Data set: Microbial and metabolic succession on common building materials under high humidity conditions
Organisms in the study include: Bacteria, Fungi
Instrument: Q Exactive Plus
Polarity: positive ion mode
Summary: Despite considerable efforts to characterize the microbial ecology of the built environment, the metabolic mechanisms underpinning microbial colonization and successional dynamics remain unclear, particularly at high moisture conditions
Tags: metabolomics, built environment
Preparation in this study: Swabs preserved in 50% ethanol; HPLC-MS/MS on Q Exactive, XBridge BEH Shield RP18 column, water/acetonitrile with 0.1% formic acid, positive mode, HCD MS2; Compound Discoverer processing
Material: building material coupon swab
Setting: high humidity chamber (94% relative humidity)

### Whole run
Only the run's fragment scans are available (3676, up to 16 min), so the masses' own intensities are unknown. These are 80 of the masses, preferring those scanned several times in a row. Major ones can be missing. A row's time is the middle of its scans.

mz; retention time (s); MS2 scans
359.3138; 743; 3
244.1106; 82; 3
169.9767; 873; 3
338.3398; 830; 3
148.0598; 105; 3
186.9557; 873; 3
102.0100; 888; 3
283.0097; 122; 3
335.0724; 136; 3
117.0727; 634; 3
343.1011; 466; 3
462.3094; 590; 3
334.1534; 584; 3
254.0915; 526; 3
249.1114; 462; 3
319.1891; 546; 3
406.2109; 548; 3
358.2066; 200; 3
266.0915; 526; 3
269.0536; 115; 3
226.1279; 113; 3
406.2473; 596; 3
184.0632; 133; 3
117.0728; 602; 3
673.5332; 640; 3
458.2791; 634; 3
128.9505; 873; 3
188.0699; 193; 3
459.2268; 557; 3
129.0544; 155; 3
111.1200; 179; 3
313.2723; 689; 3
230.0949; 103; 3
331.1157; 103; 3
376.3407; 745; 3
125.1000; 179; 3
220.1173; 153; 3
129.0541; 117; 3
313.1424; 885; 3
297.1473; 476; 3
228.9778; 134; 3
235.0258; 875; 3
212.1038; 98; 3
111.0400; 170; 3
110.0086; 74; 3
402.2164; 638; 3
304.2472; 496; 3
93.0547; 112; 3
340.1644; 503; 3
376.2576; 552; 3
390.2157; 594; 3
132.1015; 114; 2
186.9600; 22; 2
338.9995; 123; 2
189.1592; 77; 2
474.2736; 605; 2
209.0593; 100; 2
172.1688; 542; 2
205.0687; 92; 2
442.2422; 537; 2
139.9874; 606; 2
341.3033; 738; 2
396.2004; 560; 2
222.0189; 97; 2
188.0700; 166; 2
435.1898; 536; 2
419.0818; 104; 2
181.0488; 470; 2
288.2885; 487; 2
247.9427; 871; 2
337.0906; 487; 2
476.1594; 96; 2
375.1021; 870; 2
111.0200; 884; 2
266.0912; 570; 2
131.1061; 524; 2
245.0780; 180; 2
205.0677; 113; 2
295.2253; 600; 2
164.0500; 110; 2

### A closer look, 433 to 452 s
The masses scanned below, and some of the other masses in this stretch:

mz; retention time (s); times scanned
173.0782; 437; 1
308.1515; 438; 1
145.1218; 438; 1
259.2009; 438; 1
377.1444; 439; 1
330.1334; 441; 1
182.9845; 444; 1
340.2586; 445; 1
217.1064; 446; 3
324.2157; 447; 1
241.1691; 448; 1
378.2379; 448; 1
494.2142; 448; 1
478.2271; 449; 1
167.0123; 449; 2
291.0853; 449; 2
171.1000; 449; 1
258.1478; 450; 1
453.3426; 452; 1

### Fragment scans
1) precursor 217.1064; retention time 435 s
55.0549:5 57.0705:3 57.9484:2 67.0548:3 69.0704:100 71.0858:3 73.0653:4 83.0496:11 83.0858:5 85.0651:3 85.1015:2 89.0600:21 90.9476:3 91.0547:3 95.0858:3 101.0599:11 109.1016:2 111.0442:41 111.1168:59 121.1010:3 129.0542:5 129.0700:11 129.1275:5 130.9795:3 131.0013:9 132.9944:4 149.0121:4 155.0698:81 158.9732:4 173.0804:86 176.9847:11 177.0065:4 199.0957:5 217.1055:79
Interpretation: Likely formula C10H16O5 ([M+H]+, ion C10H17O5+).
Peak formulas, by exact mass: 55.0549: C4H7+ loss of C6H10O5; 69.0704: C5H9+ loss of C5H8O5; 73.0653: C4H9O+ loss of C6H8O4; 83.0496: C5H7O+ loss of C5H10O4; 83.0858: C6H11+ loss of C4H6O5; 89.0600: C4H9O2+ loss of C6H8O3; 101.0599: C5H9O2+ loss of C5H8O3; 111.0442: C6H7O2+ loss of C4H10O3; 111.1168: C8H15+ loss of C2H2O5; 129.0542: C6H9O3+ loss of C4H8O2; 129.1275: C8H17O+ loss of C2O4; 155.0698: C8H11O3+ loss of C2H6O2; 173.0804: C8H13O4+ loss of C2H4O; 199.0957: C10H15O4+ loss of H2O; 217.1055: C10H17O5+ precursor

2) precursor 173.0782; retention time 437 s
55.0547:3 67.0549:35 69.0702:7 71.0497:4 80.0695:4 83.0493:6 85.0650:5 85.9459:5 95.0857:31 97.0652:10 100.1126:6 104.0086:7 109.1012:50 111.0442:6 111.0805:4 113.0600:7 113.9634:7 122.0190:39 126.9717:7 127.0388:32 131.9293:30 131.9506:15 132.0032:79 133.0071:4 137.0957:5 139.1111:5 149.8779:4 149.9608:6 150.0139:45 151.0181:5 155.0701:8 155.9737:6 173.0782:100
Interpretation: Ion formula probably C6H14NaO4+. The call may need more than this one scan. Some main peaks are unassigned, so the spectrum may be mixed.

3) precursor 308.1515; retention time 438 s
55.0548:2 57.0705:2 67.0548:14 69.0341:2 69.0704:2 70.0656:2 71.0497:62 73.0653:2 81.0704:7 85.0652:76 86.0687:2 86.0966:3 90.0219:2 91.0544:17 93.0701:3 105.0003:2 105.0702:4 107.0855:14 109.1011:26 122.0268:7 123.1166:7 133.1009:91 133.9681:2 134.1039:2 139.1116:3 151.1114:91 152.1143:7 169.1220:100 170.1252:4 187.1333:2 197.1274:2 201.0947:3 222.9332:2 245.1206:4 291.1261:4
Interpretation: The ion is C13H26NO5S+. Likely class: Carboxylic acids and derivatives.
Peak formulas, by exact mass: 67.0548: C5H7+; 71.0497: C4H7O+; 81.0704: C6H9+; 85.0652: C5H9O+; 91.0544: C7H7+; 105.0702: C8H9+; 107.0855: C8H11+; 109.1011: C8H13+ loss of C5H13NO5S; 122.0268: C3H8NO2S+ loss of C10H18O3; 123.1166: C9H15+ loss of C4H11NO5S; 133.1009: C10H13+; 151.1114: C10H15O+; 169.1220: C10H17O2+ loss of C3H9NO3S; 291.1261: C13H23O5S+ loss of NH3

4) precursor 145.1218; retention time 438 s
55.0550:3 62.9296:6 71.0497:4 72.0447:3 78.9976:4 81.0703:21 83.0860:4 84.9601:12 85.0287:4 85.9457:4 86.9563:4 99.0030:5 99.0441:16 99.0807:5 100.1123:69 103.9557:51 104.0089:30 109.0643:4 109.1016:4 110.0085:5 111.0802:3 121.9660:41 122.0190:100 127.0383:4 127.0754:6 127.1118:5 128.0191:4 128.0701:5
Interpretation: Likely formula C8H16O2 ([M+H]+, ion C8H17O2+). Some main peaks are unassigned, so the spectrum may be mixed.

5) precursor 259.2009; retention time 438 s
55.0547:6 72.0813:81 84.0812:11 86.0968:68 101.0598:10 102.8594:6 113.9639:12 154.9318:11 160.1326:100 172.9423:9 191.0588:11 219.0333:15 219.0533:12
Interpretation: Likely formula C13H26N2O3 ([M+H]+, ion C13H27N2O3+). Likely class: Carboxylic acids and derivatives.
Chance of each structure for C13H26N2O3 [M+H]+: CCOC(=O)C(NC(=O)C(N)C(C)C)C(C)CC (in silico): 13%; not listed: 87%
Peak formulas, by exact mass: 55.0547: C4H7+; 72.0813: C4H10N+ loss of C9H17NO3; 84.0812: C5H10N+ loss of C8H17NO3; 86.0968: C5H12N+ loss of C8H15NO3; 101.0598: C5H9O2+ loss of C8H18N2O; 160.1326: C8H18NO2+ loss of C5H9NO

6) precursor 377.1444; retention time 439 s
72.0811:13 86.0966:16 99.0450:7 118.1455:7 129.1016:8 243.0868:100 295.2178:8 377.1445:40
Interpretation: Tentatively Riboflavin, Cc1cc2nc3c(=O)[nH]c(=O)nc-3n(CC(O)C(O)C(O)CO)c2cc1C (C17H20N4O6, [M+H]+). Likely class: Pteridines and derivatives.
Chance of each structure for C17H20N4O6 [M+H]+: Riboflavin, Cc1cc2nc3c(=O)[nH]c(=O)nc-3n(CC(O)C(O)C(O)CO)c2cc1C: 69%; Cc1cc2nc(-c3nnco3)c(=O)n(CC(O)C(O)C(O)CO)c2cc1C: 8%; Cc1cccc2c1nc1c(=O)n(C)c(=O)nc-1n2CC(O)C(O)C(O)CO: 7%; Cc1cc2nc3[nH]c(=O)n(CC(O)C(O)C(O)CO)c(=O)c3nc2cc1C: 6%; not listed: 10%
Peak formulas, by exact mass: 72.0811: C4H10N+; 86.0966: C5H12N+; 99.0450: C5H7O2+; 129.1016: C6H13N2O+; 377.1445: C17H21N4O6+ precursor

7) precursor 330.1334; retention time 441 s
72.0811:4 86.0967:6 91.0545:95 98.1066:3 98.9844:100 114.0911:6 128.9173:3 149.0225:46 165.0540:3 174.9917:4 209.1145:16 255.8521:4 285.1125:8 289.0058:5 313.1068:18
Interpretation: Ion formula probably C18H20NO5+. Another ion of the same compound would help confirm this.
Peak formulas, by exact mass: 86.0967: C5H12N+; 91.0545: C7H7+; 114.0911: C6H12NO+; 149.0225: C8H5O3+ loss of C10H15NO2; 285.1125: C17H17O4+ loss of CH3NO; 313.1068: C18H17O5+ loss of NH3

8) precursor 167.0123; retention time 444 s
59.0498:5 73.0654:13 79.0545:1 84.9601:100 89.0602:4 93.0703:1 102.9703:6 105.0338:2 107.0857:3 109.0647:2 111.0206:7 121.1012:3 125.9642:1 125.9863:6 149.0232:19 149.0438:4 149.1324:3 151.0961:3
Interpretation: Likely inorganic or metal-containing ion. A better scan would help confirm this.

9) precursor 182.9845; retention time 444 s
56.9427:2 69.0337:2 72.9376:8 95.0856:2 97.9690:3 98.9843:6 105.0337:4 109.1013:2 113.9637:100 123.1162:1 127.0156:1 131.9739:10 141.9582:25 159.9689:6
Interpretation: Likely inorganic or metal-containing ion.

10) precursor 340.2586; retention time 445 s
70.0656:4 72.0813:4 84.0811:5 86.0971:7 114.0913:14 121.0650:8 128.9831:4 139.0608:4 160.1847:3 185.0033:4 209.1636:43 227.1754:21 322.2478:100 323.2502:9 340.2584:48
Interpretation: Likely O=C1CCCCCNC(=O)CCCCCNC(=O)CCCCCN1 (C18H33N3O3, [M+H]+).
Chance of each structure for C18H33N3O3 [M+H]+: O=C1CCCCCNC(=O)CCCCCNC(=O)CCCCCN1: 73%; not listed: 27%
Peak formulas, by exact mass: 70.0656: C4H8N+; 72.0813: C4H10N+; 84.0811: C5H10N+; 86.0971: C5H12N+; 114.0913: C6H12NO+; 121.0650: C8H9O+; 209.1636: C12H21N2O+ loss of C6H13NO2; 227.1754: C12H23N2O2+ loss of C6H11NO; 322.2478: C18H32N3O2+ loss of H2O; 340.2584: C18H34N3O3+ precursor

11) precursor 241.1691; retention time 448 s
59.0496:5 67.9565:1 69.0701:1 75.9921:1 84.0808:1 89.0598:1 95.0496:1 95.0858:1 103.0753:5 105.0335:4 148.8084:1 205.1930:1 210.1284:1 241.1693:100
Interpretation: The ion is C16H21N2+. A better scan would help confirm this.

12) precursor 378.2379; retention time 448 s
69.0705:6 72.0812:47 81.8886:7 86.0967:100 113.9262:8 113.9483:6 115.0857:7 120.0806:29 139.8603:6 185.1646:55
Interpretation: Likely formula C20H31N3O4 ([M+H]+, ion C20H32N3O4+). Likely class: Polypeptides.
Chance of each structure for C20H31N3O4 [M+H]+: Ile-Val-Phe, CCC(C)C(N)C(=O)NC(C(=O)NC(Cc1ccccc1)C(=O)O)C(C)C: 44%; Leu-Val-Phe, CC(C)CC(N)C(=O)NC(C(=O)NC(Cc1ccccc1)C(=O)O)C(C)C: 4%; Val-Ile-Phe, CCC(C)C(NC(=O)C(N)C(C)C)C(=O)NC(Cc1ccccc1)C(=O)O: 3%; not listed: 49%
Peak formulas, by exact mass: 69.0705: C5H9+; 72.0812: C4H10N+; 86.0967: C5H12N+; 115.0857: C5H11N2O+; 120.0806: C8H10N+; 185.1646: C10H21N2O+ loss of C10H11NO3

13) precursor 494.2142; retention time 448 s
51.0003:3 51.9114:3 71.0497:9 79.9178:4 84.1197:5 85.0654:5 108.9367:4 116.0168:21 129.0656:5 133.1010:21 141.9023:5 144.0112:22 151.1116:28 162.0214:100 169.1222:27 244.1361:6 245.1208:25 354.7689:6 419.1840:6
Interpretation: Likely formula C20H35N3O9S ([M+H]+, ion C20H36N3O9S+). Likely class: Carboxylic acids and derivatives.
Chance of each structure for C20H35N3O9S [M+H]+: NC(CCC(=O)NC(CSC(CCCCCCCO)CC(=O)O)C(=O)NCC(=O)O)C(=O)O (in silico): 18%; not listed: 82%
Peak formulas, by exact mass: 71.0497: C4H7O+; 85.0654: C5H9O+; 116.0168: C4H6NOS+; 129.0656: C5H9N2O2+; 133.1010: C10H13+; 144.0112: C5H6NO2S+; 151.1116: C10H15O+; 162.0214: C5H8NO3S+; 169.1222: C10H17O2+; 244.1361: C12H22NO2S+; 245.1208: C12H21O3S+; 419.1840: C18H31N2O7S+ loss of C2H5NO2

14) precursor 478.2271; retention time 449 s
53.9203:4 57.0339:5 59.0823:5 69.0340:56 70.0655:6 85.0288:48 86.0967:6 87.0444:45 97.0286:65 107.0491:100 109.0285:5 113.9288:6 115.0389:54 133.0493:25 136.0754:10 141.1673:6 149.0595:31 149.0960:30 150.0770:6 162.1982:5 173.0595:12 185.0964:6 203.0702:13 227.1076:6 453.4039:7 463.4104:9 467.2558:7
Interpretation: The ion is C21H36NO11+. Likely class: Fatty Acyls.
Peak formulas, by exact mass: 57.0339: C3H5O+; 69.0340: C4H5O+; 85.0288: C4H5O2+; 87.0444: C4H7O2+; 97.0286: C5H5O2+; 107.0491: C7H7O+; 109.0285: C6H5O2+; 115.0389: C5H7O3+; 133.0493: C5H9O4+; 149.0595: C9H9O2+; 149.0960: C10H13O+; 173.0595: C11H9O2+; 185.0964: C13H13O+; 203.0702: C12H11O3+; 227.1076: C15H15O2+

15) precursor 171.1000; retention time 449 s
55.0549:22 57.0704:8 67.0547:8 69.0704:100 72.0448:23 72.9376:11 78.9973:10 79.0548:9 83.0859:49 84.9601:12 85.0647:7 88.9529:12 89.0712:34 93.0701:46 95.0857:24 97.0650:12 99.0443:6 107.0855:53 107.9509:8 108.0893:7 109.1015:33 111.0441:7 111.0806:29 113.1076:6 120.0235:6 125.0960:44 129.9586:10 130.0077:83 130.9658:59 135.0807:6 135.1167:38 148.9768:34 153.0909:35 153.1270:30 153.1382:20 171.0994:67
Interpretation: Neutral losses: H2O to 153.0909, CH2O2 to 125.0960, CH2O2 + H2O to 107.0855. By mass alone: 113.1076 C6H13N2+, 111.0806 C7H11O+, 109.1015 C8H13+, 107.0855 C8H11+, 99.0443 C5H7O2+, 97.0650 C6H9O+, 95.0857 C7H11+, 93.0701 C7H9+, 83.0859 C6H11+, 57.0704 C4H9+.

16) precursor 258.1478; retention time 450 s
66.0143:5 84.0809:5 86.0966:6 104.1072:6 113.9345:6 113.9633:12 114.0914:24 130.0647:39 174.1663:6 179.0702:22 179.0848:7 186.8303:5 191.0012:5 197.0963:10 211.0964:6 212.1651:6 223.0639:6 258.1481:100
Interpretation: Ion formula probably C16H20NO2+.
Peak formulas, by exact mass: 84.0809: C5H10N+ loss of C11H10O2; 86.0966: C5H12N+ loss of C11H8O2; 104.1072: C5H14NO+ loss of C11H6O; 114.0914: C6H12NO+ loss of C10H8O; 130.0647: C9H8N+ loss of C7H12O2; 179.0848: C14H11+; 197.0963: C14H13O+ loss of C2H7NO; 258.1481: C16H20NO2+ precursor

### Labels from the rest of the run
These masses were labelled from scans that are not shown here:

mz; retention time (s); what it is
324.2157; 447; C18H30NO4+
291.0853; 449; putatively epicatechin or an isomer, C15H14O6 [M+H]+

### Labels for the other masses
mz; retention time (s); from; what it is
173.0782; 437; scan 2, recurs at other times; tentatively C6H14NaO4+ (the spectrum may be mixed) (perhaps background, or a peak's tail)
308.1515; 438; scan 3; C13H26NO5S+
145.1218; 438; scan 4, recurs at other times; probably C8H16O2 [M+H]+ (the spectrum may be mixed) (perhaps background, or a peak's tail)
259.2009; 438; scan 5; probably C13H26N2O3 [M+H]+
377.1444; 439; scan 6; tentatively Riboflavin, C17H20N4O6 [M+H]+
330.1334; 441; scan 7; tentatively C18H20NO5+
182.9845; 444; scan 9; probably an inorganic or metal-containing ion
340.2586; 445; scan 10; likely O=C1CCCCCNC(=O)CCCCCNC(=O)CCCCCN1, C18H33N3O3 [M+H]+, usually a lab contaminant
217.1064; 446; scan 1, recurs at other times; probably C10H16O5 [M+H]+ (perhaps background, or a peak's tail)
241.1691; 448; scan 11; probably C16H21N2+
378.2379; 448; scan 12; probably C20H31N3O4 [M+H]+
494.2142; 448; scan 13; probably C20H35N3O9S [M+H]+
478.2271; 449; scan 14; C21H36NO11+
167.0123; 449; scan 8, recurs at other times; probably an inorganic or metal-containing ion (perhaps background, or a peak's tail)
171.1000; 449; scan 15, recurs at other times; unknown (perhaps background, or a peak's tail)
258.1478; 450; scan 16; tentatively C16H20NO2+
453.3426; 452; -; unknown